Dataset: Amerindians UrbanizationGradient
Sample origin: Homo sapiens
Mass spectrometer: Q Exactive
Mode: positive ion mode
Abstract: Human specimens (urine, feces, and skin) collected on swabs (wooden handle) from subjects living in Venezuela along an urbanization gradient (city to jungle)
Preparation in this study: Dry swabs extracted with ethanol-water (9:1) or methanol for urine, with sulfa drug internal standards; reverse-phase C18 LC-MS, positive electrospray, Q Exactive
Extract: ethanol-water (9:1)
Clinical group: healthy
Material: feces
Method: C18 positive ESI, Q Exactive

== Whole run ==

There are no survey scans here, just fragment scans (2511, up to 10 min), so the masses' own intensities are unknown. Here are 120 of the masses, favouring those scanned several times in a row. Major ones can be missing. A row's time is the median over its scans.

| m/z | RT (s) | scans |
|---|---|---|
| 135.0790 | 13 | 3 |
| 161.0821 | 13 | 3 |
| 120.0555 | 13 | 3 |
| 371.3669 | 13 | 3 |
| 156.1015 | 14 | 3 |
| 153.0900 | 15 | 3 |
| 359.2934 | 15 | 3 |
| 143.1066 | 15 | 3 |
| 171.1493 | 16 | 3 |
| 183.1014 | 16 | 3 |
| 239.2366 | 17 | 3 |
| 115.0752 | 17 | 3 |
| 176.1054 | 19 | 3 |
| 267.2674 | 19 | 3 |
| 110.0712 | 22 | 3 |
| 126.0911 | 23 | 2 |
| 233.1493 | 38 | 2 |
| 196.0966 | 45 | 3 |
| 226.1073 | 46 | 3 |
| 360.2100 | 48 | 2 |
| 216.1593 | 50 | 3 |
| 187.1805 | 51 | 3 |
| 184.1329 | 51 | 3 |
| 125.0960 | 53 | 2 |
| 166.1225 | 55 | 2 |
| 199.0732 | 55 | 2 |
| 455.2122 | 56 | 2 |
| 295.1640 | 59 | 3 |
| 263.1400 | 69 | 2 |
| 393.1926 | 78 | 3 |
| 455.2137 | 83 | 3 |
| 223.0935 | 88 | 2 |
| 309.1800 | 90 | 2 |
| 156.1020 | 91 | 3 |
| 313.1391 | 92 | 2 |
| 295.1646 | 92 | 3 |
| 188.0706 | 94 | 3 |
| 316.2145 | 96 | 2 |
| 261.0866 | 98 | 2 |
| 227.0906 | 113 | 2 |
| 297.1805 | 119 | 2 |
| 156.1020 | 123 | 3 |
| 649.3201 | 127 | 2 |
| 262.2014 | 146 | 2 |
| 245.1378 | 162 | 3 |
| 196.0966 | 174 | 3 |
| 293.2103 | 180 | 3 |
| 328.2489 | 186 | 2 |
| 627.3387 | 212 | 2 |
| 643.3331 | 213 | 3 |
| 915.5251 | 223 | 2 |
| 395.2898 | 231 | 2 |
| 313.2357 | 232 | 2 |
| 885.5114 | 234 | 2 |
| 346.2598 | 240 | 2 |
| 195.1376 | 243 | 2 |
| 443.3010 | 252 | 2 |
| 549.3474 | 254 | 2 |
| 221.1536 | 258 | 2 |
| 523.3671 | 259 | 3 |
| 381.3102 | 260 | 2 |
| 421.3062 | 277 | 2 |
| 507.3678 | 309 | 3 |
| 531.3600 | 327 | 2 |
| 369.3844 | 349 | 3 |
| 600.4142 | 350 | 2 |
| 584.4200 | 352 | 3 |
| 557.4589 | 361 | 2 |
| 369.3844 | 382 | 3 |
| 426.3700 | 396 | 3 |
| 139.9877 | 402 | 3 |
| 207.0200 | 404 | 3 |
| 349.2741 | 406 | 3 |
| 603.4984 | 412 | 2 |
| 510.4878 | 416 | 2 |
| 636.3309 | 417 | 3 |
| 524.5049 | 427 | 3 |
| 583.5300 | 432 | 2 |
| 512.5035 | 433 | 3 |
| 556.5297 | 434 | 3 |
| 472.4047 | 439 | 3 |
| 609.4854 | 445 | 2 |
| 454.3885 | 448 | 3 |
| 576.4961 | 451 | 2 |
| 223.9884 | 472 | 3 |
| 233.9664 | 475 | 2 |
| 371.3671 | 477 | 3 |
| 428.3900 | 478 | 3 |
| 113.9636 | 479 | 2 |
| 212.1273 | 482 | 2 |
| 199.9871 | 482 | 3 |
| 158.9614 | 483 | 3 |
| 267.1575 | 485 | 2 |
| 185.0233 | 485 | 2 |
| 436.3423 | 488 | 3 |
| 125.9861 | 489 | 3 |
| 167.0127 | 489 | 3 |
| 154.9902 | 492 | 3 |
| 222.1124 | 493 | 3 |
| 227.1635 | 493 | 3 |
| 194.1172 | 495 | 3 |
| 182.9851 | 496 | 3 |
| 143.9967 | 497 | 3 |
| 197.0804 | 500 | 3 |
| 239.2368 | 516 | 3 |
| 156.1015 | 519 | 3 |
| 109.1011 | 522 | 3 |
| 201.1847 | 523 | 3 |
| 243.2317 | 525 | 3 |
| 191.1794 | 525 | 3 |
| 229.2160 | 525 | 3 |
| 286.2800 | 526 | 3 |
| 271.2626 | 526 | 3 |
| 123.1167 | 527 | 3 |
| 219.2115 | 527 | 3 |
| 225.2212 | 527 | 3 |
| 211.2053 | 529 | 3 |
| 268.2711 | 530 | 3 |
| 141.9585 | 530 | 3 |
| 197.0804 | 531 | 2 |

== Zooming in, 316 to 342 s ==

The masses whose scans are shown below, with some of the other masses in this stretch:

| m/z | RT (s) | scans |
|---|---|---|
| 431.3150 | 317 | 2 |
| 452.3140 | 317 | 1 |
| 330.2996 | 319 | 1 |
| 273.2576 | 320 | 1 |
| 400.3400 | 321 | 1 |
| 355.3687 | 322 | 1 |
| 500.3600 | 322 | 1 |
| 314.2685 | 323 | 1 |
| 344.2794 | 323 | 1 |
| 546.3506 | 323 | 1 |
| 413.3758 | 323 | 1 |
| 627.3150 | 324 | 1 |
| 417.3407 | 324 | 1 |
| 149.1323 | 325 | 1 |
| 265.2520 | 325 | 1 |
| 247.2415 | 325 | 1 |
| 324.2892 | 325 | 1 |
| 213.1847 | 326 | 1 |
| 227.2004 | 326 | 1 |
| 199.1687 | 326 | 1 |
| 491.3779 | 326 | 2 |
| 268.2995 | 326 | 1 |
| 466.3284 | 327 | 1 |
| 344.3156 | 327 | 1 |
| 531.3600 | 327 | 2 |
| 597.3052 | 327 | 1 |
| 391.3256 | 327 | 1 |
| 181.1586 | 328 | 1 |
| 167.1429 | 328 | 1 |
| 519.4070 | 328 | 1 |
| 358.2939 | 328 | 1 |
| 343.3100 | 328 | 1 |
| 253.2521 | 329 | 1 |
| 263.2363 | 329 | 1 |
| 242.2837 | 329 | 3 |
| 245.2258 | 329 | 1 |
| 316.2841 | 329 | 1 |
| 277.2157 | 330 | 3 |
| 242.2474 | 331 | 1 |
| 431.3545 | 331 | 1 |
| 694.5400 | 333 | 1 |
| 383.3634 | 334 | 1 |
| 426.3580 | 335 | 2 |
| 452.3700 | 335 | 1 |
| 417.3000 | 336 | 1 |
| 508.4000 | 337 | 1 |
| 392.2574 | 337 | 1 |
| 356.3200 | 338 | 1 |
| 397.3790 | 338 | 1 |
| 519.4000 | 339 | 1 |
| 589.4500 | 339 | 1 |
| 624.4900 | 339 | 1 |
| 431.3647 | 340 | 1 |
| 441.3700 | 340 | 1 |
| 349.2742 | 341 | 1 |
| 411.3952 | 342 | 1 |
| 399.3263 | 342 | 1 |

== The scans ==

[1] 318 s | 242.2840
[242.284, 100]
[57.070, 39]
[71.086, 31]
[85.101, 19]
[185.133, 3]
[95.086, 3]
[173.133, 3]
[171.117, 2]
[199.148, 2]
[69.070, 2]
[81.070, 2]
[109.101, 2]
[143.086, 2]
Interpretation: Ion formula C16H36N+; adduct and structure open. Class: Organonitrogen compounds.
Peak formulas, by exact mass:
- 57.070 C4H9+
- 69.070 C5H9+
- 71.086 C5H11+
- 85.101 C6H13+
- 242.284 C16H36N+ precursor

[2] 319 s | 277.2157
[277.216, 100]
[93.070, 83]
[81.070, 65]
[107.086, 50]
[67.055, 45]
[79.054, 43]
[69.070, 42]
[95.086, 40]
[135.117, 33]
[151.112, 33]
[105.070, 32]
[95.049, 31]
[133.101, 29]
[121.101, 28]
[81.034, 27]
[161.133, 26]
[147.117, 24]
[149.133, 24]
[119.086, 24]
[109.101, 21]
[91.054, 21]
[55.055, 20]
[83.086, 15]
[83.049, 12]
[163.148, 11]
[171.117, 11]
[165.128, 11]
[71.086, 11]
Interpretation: Ion formula C18H29O2+; adduct and structure open. May be an in-source fragment.
Peak formulas, by exact mass:
- 55.055 C4H7+
- 67.055 C5H7+
- 69.070 C5H9+
- 71.086 C5H11+
- 79.054 C6H7+
- 81.034 C5H5O+
- 81.070 C6H9+
- 83.049 C5H7O+
- 83.086 C6H11+
- 91.054 C7H7+
- 93.070 C7H9+
- 95.049 C6H7O+
- 95.086 C7H11+
- 105.070 C8H9+
- 107.086 C8H11+
- 109.101 C8H13+
- 119.086 C9H11+
- 133.101 C10H13+
- 147.117 C11H15+
- 149.133 C11H17+
- 151.112 C10H15O+
- 161.133 C12H17+
- 163.148 C12H19+
- 165.128 C11H17O+
- 277.216 C18H29O2+ precursor

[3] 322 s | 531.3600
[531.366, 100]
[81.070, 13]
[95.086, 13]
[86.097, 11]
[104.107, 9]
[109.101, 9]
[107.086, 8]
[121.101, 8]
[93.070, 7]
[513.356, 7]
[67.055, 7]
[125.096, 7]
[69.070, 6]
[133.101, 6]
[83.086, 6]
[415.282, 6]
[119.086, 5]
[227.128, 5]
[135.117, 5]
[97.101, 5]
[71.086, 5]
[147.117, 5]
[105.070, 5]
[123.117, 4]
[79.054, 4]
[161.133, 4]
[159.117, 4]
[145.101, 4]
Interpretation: By mass alone: 161.133 C12H17+, 159.117 C12H15+, 147.117 C11H15+, 145.101 C11H13+, 133.101 C10H13+, 123.117 C9H15+, 119.086 C9H11+, 109.101 C8H13+, 107.086 C8H11+, 105.070 C8H9+, 104.107 C5H14NO+, 97.101 C7H13+, 95.086 C7H11+, 93.070 C7H9+, 86.097 C5H12N+, 83.086 C6H11+, 81.070 C6H9+, 79.054 C6H7+, 71.086 C5H11+, 69.070 C5H9+, 67.055 C5H7+. No confident formula. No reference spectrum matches.

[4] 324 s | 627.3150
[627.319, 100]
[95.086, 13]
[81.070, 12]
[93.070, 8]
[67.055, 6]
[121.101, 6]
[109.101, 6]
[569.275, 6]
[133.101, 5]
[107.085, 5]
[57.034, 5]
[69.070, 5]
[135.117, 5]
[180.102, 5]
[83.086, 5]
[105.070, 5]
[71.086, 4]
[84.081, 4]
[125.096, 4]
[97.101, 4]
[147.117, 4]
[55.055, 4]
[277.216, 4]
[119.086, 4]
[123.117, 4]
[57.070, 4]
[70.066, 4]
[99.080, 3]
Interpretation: By mass alone: 147.117 C11H15+, 133.101 C10H13+, 123.117 C9H15+, 119.086 C9H11+, 109.101 C8H13+, 107.085 C8H11+, 105.070 C8H9+, 97.101 C7H13+, 95.086 C7H11+, 93.070 C7H9+, 84.081 C5H10N+, 83.086 C6H11+, 81.070 C6H9+, 71.086 C5H11+, 70.066 C4H8N+, 69.070 C5H9+, 67.055 C5H7+, 57.070 C4H9+, 57.034 C3H5O+, 55.055 C4H7+. No confident formula. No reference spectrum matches.

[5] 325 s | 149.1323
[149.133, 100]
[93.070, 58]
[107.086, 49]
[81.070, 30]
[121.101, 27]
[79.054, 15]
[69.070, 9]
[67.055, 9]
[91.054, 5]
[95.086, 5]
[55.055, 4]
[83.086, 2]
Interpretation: Ion formula C11H17+; adduct and structure open. May be an in-source fragment.
Peak formulas, by exact mass:
- 55.055 C4H7+ (loss of C7H10)
- 67.055 C5H7+ (loss of C6H10)
- 69.070 C5H9+ (loss of C6H8)
- 79.054 C6H7+ (loss of C5H10)
- 81.070 C6H9+ (loss of C5H8)
- 83.086 C6H11+ (loss of C5H6)
- 91.054 C7H7+ (loss of C4H10)
- 93.070 C7H9+ (loss of C4H8)
- 95.086 C7H11+ (loss of C4H6)
- 107.086 C8H11+ (loss of C3H6)
- 149.133 C11H17+ precursor

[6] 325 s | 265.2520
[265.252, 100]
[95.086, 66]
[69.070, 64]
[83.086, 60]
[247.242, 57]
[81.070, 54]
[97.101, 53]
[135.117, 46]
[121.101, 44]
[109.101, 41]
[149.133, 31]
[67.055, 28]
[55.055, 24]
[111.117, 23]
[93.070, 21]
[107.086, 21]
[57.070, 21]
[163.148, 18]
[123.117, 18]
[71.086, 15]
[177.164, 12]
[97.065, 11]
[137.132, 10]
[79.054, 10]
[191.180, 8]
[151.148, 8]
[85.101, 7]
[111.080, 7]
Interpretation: Ion formula C18H33O+; adduct and structure open. Class: Fatty Acyls.
Peak formulas, by exact mass:
- 55.055 C4H7+
- 57.070 C4H9+
- 67.055 C5H7+
- 69.070 C5H9+
- 71.086 C5H11+
- 79.054 C6H7+
- 81.070 C6H9+
- 83.086 C6H11+
- 85.101 C6H13+
- 93.070 C7H9+
- 95.086 C7H11+
- 97.065 C6H9O+
- 97.101 C7H13+
- 107.086 C8H11+
- 109.101 C8H13+
- 111.080 C7H11O+
- 111.117 C8H15+
- 123.117 C9H15+
- 137.132 C10H17+
- 149.133 C11H17+
- 151.148 C11H19+
- 163.148 C12H19+
- 177.164 C13H21+ (loss of C5H12O)
- 191.180 C14H23+ (loss of C4H10O)
- 247.242 C18H31+ (loss of H2O)
- 265.252 C18H33O+ precursor

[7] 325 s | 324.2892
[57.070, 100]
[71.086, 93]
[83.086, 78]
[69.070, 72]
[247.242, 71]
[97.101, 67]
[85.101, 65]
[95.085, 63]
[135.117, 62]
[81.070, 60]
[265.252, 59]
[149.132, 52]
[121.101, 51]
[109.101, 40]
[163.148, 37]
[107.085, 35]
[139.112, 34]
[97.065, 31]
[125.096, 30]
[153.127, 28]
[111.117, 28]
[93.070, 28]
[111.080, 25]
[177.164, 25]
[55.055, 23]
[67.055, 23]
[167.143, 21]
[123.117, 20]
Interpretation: Level 3: related to FA 18:1 amide, with +C2H2O (+42.0106 Da). Likely C20H37NO2, observed as [M+H]+. Most simply an acetyl group added, position undetermined. The formula is firmer than the structure.
Peak formulas, by exact mass:
- 55.055 C4H7+
- 57.070 C4H9+
- 67.055 C5H7+
- 69.070 C5H9+
- 71.086 C5H11+
- 81.070 C6H9+
- 83.086 C6H11+
- 85.101 C6H13+
- 93.070 C7H9+
- 95.085 C7H11+
- 97.065 C6H9O+
- 97.101 C7H13+
- 107.085 C8H11+
- 109.101 C8H13+
- 111.080 C7H11O+
- 111.117 C8H15+
- 123.117 C9H15+
- 125.096 C8H13O+
- 139.112 C9H15O+
- 149.132 C11H17+
- 153.127 C10H17O+
- 163.148 C12H19+
- 167.143 C11H19O+
- 177.164 C13H21+
- 247.242 C18H31+ (loss of C2H7NO2)
- 265.252 C18H33O+ (loss of C2H5NO)

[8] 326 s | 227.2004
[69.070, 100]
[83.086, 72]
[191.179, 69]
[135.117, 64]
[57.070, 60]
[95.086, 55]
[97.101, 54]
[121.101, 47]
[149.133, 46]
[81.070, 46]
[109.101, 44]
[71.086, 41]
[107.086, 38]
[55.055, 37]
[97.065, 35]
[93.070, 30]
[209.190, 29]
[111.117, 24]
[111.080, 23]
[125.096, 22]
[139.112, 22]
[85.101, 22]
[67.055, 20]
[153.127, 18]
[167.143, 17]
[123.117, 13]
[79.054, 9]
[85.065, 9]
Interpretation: Ion formula C14H27O2+; adduct and structure open.
Peak formulas, by exact mass:
- 55.055 C4H7+
- 57.070 C4H9+
- 67.055 C5H7+
- 69.070 C5H9+
- 71.086 C5H11+
- 79.054 C6H7+
- 81.070 C6H9+
- 83.086 C6H11+
- 85.065 C5H9O+
- 85.101 C6H13+
- 93.070 C7H9+
- 95.086 C7H11+
- 97.065 C6H9O+
- 97.101 C7H13+
- 107.086 C8H11+
- 109.101 C8H13+
- 111.080 C7H11O+
- 111.117 C8H15+
- 123.117 C9H15+
- 125.096 C8H13O+
- 139.112 C9H15O+ (loss of C5H12O)
- 149.133 C11H17+
- 153.127 C10H17O+ (loss of C4H10O)
- 167.143 C11H19O+ (loss of C3H8O)
- 191.179 C14H23+ (loss of 2 H2O)
- 209.190 C14H25O+ (loss of H2O)

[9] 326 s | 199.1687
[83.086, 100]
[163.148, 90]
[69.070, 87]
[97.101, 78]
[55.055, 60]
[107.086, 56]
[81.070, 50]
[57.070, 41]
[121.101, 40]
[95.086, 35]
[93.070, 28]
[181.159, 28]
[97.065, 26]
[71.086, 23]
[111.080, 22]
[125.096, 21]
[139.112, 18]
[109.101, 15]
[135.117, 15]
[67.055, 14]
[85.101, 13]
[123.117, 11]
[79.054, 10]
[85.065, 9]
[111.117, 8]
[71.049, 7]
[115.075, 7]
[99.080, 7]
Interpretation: Ion formula C12H23O2+; adduct and structure open.
Peak formulas, by exact mass:
- 55.055 C4H7+
- 57.070 C4H9+
- 67.055 C5H7+
- 69.070 C5H9+
- 71.049 C4H7O+
- 71.086 C5H11+
- 79.054 C6H7+
- 81.070 C6H9+
- 83.086 C6H11+
- 85.065 C5H9O+
- 85.101 C6H13+
- 93.070 C7H9+
- 95.086 C7H11+
- 97.065 C6H9O+
- 97.101 C7H13+
- 99.080 C6H11O+
- 107.086 C8H11+
- 109.101 C8H13+ (loss of C4H10O2)
- 111.080 C7H11O+ (loss of C5H12O)
- 111.117 C8H15+ (loss of C4H8O2)
- 115.075 C6H11O2+ (loss of C6H12)
- 123.117 C9H15+ (loss of C3H8O2)
- 125.096 C8H13O+ (loss of C4H10O)
- 139.112 C9H15O+ (loss of C3H8O)
- 163.148 C12H19+ (loss of 2 H2O)
- 181.159 C12H21O+ (loss of H2O)

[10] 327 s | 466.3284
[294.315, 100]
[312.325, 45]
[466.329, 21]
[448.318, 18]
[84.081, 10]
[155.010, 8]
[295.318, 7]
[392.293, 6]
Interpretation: C23H49NO6P+; most likely C23H48NO6P as [M+H]+. No structure assigned.
Peak formulas, by exact mass:
- 84.081 C5H10N+
- 155.010 C3H8O5P+
- 294.315 C20H40N+
- 312.325 C20H42NO+
- 392.293 C20H43NO4P+ (loss of C3H6O2)
- 448.318 C23H47NO5P+ (loss of H2O)
- 466.329 C23H49NO6P+ precursor

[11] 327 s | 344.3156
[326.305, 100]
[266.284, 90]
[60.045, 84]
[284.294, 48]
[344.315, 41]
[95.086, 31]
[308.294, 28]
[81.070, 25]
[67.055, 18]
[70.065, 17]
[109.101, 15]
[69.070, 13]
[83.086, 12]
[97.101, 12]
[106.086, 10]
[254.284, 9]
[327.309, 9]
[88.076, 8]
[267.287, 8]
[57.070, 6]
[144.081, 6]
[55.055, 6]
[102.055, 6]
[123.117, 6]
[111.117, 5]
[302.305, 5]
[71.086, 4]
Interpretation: [M+H]+ of Cer 20:0;O2, C20H41NO3.
Peak formulas, by exact mass:
- 55.055 C4H7+
- 57.070 C4H9+
- 60.045 C2H6NO+
- 67.055 C5H7+
- 69.070 C5H9+
- 70.065 C4H8N+
- 71.086 C5H11+
- 81.070 C6H9+
- 83.086 C6H11+
- 88.076 C4H10NO+
- 95.086 C7H11+
- 97.101 C7H13+
- 102.055 C4H8NO2+
- 106.086 C4H12NO2+
- 109.101 C8H13+
- 111.117 C8H15+
- 123.117 C9H15+
- 254.284 C17H36N+ (loss of C3H6O3)
- 266.284 C18H36N+ (loss of C2H6O3)
- 284.294 C18H38NO+ (loss of C2H4O2)
- 302.305 C18H40NO2+ (loss of C2H2O)
- 308.294 C20H38NO+ (loss of 2 H2O)
- 326.305 C20H40NO2+ (loss of H2O)
- 344.315 C20H42NO3+ precursor

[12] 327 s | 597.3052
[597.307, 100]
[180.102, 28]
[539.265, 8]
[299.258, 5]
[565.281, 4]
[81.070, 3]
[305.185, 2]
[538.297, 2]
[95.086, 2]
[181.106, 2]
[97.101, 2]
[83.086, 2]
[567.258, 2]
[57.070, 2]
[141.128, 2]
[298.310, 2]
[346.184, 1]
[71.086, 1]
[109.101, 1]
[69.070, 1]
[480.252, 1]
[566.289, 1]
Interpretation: Neutral losses: CH4O to 565.281. By mass alone: 109.101 C8H13+, 97.101 C7H13+, 95.086 C7H11+, 83.086 C6H11+, 81.070 C6H9+, 71.086 C5H11+, 57.070 C4H9+. No confident formula. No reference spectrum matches.

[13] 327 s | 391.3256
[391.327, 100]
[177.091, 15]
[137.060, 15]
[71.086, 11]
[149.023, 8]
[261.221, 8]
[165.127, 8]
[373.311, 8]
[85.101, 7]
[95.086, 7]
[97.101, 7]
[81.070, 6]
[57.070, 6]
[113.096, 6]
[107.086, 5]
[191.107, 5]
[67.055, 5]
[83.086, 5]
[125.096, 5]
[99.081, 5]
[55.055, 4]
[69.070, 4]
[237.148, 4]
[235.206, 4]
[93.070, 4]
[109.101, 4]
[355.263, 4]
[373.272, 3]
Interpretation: By mass alone: 109.101 C8H13+, 107.086 C8H11+, 97.101 C7H13+, 95.086 C7H11+, 93.070 C7H9+, 85.101 C6H13+, 83.086 C6H11+, 81.070 C6H9+, 71.086 C5H11+, 69.070 C5H9+, 67.055 C5H7+, 57.070 C4H9+, 55.055 C4H7+. No confident formula. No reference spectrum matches.

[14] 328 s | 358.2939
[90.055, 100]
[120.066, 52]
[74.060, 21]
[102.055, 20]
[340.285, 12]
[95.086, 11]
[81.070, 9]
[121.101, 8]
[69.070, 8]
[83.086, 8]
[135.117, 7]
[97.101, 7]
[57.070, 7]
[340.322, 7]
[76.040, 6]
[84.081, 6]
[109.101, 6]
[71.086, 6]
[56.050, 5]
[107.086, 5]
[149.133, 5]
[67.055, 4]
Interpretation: Ion formula C20H40NO4+; adduct and structure open. Class: Carboxylic acids and derivatives.
Peak formulas, by exact mass:
- 56.050 C3H6N+
- 57.070 C4H9+
- 67.055 C5H7+
- 69.070 C5H9+
- 71.086 C5H11+
- 74.060 C3H8NO+
- 76.040 C2H6NO2+
- 81.070 C6H9+
- 83.086 C6H11+
- 84.081 C5H10N+
- 90.055 C3H8NO2+
- 95.086 C7H11+
- 97.101 C7H13+
- 102.055 C4H8NO2+
- 107.086 C8H11+
- 109.101 C8H13+
- 120.066 C4H10NO3+
- 149.133 C11H17+
- 340.285 C20H38NO3+ (loss of H2O)

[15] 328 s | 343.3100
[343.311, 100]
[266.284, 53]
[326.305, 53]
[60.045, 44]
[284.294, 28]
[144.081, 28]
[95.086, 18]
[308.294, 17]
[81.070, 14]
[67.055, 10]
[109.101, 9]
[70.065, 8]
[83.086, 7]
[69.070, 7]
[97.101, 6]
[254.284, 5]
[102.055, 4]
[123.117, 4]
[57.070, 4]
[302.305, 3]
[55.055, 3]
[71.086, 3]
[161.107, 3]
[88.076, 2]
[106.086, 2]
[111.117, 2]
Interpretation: By mass alone: 144.081 C10H10N+, 123.117 C9H15+, 109.101 C8H13+, 102.055 C4H8NO2+, 97.101 C7H13+, 95.086 C7H11+, 83.086 C6H11+, 81.070 C6H9+, 71.086 C5H11+, 70.065 C4H8N+, 69.070 C5H9+, 67.055 C5H7+, 60.045 C2H6NO+, 57.070 C4H9+, 55.055 C4H7+. No confident formula. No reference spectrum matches.

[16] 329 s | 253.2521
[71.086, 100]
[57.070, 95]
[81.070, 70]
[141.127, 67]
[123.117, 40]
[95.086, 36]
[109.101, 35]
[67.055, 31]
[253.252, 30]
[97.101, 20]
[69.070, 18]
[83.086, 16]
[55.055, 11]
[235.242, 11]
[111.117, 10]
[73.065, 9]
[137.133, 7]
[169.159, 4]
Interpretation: Ion formula C17H33O+; adduct and structure open. Class: Fatty Acyls.
Peak formulas, by exact mass:
- 55.055 C4H7+
- 57.070 C4H9+
- 67.055 C5H7+
- 69.070 C5H9+
- 71.086 C5H11+
- 73.065 C4H9O+
- 81.070 C6H9+
- 83.086 C6H11+
- 95.086 C7H11+
- 97.101 C7H13+
- 109.101 C8H13+
- 111.117 C8H15+
- 123.117 C9H15+
- 137.133 C10H17+
- 141.127 C9H17O+
- 169.159 C11H21O+ (loss of C6H12)
- 235.242 C17H31+ (loss of H2O)
- 253.252 C17H33O+ precursor

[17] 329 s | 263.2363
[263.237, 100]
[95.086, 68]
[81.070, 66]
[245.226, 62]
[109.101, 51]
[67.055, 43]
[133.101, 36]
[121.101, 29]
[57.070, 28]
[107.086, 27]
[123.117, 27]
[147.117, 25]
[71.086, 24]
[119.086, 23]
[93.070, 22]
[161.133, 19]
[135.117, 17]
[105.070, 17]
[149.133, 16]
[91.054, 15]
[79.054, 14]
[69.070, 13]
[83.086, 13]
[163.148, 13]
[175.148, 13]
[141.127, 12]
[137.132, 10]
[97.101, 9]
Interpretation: Ion formula C18H31O+; adduct and structure open. Class: Fatty Acyls.
Peak formulas, by exact mass:
- 57.070 C4H9+
- 67.055 C5H7+
- 69.070 C5H9+
- 71.086 C5H11+
- 79.054 C6H7+
- 81.070 C6H9+
- 83.086 C6H11+
- 91.054 C7H7+
- 93.070 C7H9+
- 95.086 C7H11+
- 97.101 C7H13+
- 105.070 C8H9+
- 107.086 C8H11+
- 109.101 C8H13+
- 119.086 C9H11+
- 123.117 C9H15+
- 133.101 C10H13+
- 137.132 C10H17+
- 141.127 C9H17O+
- 147.117 C11H15+
- 149.133 C11H17+
- 161.133 C12H17+
- 163.148 C12H19+
- 175.148 C13H19+ (loss of C5H12O)
- 245.226 C18H29+ (loss of H2O)
- 263.237 C18H31O+ precursor

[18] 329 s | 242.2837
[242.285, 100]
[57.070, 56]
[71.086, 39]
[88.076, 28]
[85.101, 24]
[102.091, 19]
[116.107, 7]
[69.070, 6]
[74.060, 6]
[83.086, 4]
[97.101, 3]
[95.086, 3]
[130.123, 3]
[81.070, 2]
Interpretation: Ion formula C16H36N+; adduct and structure open. Class: Organonitrogen compounds.
Peak formulas, by exact mass:
- 57.070 C4H9+
- 69.070 C5H9+
- 71.086 C5H11+
- 83.086 C6H11+
- 85.101 C6H13+
- 97.101 C7H13+
- 242.285 C16H36N+ precursor

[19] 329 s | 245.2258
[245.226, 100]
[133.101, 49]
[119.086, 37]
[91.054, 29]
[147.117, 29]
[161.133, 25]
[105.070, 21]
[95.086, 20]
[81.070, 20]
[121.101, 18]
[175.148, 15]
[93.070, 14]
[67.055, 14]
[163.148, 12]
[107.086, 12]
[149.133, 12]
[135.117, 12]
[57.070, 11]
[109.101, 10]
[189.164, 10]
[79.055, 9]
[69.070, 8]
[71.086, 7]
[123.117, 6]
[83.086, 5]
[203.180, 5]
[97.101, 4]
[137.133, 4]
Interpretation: Ion formula C18H29+; adduct and structure open.
Peak formulas, by exact mass:
- 57.070 C4H9+
- 67.055 C5H7+
- 69.070 C5H9+
- 71.086 C5H11+
- 79.055 C6H7+
- 81.070 C6H9+
- 83.086 C6H11+
- 91.054 C7H7+
- 93.070 C7H9+
- 95.086 C7H11+
- 97.101 C7H13+
- 105.070 C8H9+
- 107.086 C8H11+
- 109.101 C8H13+
- 119.086 C9H11+
- 123.117 C9H15+
- 133.101 C10H13+
- 137.133 C10H17+
- 147.117 C11H15+ (loss of C7H14)
- 149.133 C11H17+ (loss of C7H12)
- 161.133 C12H17+ (loss of C6H12)
- 163.148 C12H19+ (loss of C6H10)
- 175.148 C13H19+ (loss of C5H10)
- 189.164 C14H21+ (loss of C4H8)
- 203.180 C15H23+ (loss of C3H6)
- 245.226 C18H29+ precursor

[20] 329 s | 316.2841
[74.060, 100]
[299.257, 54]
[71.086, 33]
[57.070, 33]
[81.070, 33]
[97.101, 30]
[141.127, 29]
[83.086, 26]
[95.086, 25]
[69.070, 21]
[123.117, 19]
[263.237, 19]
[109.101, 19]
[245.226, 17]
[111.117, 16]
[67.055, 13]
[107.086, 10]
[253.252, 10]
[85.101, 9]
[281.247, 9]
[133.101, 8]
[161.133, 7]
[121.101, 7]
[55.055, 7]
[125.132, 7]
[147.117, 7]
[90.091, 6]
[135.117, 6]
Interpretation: Ion formula C18H38NO3+; adduct and structure open. Class: Fatty Acyls.
Peak formulas, by exact mass:
- 55.055 C4H7+
- 57.070 C4H9+
- 67.055 C5H7+
- 69.070 C5H9+
- 71.086 C5H11+
- 81.070 C6H9+
- 83.086 C6H11+
- 85.101 C6H13+
- 95.086 C7H11+
- 97.101 C7H13+
- 107.086 C8H11+
- 109.101 C8H13+
- 111.117 C8H15+
- 123.117 C9H15+
- 125.132 C9H17+
- 133.101 C10H13+
- 141.127 C9H17O+
- 147.117 C11H15+
- 161.133 C12H17+
- 245.226 C18H29+
- 253.252 C17H33O+ (loss of CH5NO2)
- 263.237 C18H31O+ (loss of 2 H2O + NH3)
- 281.247 C18H33O2+ (loss of H2O + NH3)
- 299.257 C18H35O3+ (loss of NH3)

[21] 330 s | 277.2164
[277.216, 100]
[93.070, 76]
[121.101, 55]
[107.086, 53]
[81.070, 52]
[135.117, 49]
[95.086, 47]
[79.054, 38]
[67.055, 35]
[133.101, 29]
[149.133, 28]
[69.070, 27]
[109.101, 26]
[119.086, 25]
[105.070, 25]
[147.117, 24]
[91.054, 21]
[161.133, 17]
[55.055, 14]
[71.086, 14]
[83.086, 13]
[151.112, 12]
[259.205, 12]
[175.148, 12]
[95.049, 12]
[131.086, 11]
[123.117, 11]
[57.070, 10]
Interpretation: Ion formula C18H29O2+; adduct and structure open.
Peak formulas, by exact mass:
- 55.055 C4H7+
- 57.070 C4H9+
- 67.055 C5H7+
- 69.070 C5H9+
- 71.086 C5H11+
- 79.054 C6H7+
- 81.070 C6H9+
- 83.086 C6H11+
- 91.054 C7H7+
- 93.070 C7H9+
- 95.049 C6H7O+
- 95.086 C7H11+
- 105.070 C8H9+
- 107.086 C8H11+
- 109.101 C8H13+
- 119.086 C9H11+
- 123.117 C9H15+
- 131.086 C10H11+
- 133.101 C10H13+
- 147.117 C11H15+
- 149.133 C11H17+
- 151.112 C10H15O+
- 161.133 C12H17+
- 175.148 C13H19+
- 259.205 C18H27O+ (loss of H2O)
- 277.216 C18H29O2+ precursor

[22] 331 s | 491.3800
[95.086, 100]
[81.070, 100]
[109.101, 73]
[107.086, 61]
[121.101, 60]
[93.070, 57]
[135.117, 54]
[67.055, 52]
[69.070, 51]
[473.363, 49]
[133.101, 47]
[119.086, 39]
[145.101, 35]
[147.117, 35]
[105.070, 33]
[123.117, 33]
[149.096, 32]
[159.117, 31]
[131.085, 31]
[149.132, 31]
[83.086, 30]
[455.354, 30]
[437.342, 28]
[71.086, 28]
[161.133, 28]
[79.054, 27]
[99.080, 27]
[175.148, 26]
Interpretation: By mass alone: 161.133 C12H17+, 159.117 C12H15+, 149.132 C11H17+, 147.117 C11H15+, 145.101 C11H13+, 133.101 C10H13+, 131.085 C10H11+, 123.117 C9H15+, 119.086 C9H11+, 109.101 C8H13+, 107.086 C8H11+, 105.070 C8H9+, 95.086 C7H11+, 93.070 C7H9+, 83.086 C6H11+, 81.070 C6H9+, 79.054 C6H7+, 71.086 C5H11+, 69.070 C5H9+, 67.055 C5H7+. Tentative formulas, best first: C29H51N2O4+ 0.09. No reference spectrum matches.

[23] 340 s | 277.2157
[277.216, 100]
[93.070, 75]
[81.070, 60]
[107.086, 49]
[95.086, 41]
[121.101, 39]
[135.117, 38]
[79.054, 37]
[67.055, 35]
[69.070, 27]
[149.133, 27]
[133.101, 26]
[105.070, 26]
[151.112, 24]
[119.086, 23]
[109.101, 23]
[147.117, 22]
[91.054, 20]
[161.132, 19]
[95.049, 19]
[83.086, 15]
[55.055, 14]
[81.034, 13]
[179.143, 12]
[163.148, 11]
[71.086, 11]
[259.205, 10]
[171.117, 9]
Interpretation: Ion formula C18H29O2+; adduct and structure open.
Peak formulas, by exact mass:
- 55.055 C4H7+
- 67.055 C5H7+
- 69.070 C5H9+
- 71.086 C5H11+
- 79.054 C6H7+
- 81.034 C5H5O+
- 81.070 C6H9+
- 83.086 C6H11+
- 91.054 C7H7+
- 93.070 C7H9+
- 95.049 C6H7O+
- 95.086 C7H11+
- 105.070 C8H9+
- 107.086 C8H11+
- 109.101 C8H13+
- 119.086 C9H11+
- 133.101 C10H13+
- 147.117 C11H15+
- 149.133 C11H17+
- 151.112 C10H15O+
- 161.132 C12H17+
- 163.148 C12H19+
- 179.143 C12H19O+ (loss of C6H10O)
- 259.205 C18H27O+ (loss of H2O)
- 277.216 C18H29O2+ precursor

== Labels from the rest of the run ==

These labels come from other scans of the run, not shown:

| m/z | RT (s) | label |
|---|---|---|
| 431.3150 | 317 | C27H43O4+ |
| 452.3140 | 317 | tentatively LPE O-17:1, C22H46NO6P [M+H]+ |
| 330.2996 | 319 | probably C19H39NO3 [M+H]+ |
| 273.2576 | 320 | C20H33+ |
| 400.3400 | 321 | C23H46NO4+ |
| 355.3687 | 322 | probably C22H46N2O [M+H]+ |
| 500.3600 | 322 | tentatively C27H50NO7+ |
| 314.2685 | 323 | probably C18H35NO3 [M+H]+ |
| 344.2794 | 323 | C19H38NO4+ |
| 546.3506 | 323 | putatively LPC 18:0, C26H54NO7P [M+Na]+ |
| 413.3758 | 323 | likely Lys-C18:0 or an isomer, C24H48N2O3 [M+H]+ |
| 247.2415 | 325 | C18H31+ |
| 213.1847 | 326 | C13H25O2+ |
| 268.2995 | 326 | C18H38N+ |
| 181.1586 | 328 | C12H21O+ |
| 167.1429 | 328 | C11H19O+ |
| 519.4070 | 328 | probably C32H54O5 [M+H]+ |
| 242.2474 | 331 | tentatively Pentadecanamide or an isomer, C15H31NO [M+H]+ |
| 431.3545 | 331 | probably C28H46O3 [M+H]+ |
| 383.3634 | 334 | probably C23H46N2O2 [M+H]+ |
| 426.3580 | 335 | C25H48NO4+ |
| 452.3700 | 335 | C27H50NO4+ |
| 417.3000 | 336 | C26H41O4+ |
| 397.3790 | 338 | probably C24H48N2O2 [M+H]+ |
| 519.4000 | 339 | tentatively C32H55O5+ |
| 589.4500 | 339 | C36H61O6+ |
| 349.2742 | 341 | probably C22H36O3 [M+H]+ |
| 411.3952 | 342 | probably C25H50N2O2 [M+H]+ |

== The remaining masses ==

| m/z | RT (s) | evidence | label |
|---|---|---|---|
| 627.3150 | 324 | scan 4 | unknown |
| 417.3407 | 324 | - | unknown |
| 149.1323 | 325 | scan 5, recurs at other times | C11H17+ (perhaps background, or a peak's tail) |
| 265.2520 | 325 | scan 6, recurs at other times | C18H33O+ (perhaps background, or a peak's tail) |
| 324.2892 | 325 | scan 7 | probably C20H37NO2 [M+H]+ |
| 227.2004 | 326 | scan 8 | C14H27O2+ |
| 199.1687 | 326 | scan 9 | C12H23O2+ |
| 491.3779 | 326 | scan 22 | unknown |
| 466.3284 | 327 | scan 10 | probably C23H48NO6P [M+H]+ |
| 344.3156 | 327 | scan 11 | Cer 20:0;O2, C20H41NO3 [M+H]+ |
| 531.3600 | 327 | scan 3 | unknown |
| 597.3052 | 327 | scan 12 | unknown |
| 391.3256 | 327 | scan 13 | unknown |
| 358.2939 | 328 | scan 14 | C20H40NO4+ |
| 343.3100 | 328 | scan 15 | unknown |
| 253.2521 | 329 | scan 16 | C17H33O+ |
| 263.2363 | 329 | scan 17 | C18H31O+ |
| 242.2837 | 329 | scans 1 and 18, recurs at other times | C16H36N+ (perhaps background, or a peak's tail) |
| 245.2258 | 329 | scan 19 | C18H29+ |
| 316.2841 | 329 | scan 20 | C18H38NO3+ |
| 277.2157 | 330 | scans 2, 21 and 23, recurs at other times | C18H29O2+ (perhaps background, or a peak's tail) |
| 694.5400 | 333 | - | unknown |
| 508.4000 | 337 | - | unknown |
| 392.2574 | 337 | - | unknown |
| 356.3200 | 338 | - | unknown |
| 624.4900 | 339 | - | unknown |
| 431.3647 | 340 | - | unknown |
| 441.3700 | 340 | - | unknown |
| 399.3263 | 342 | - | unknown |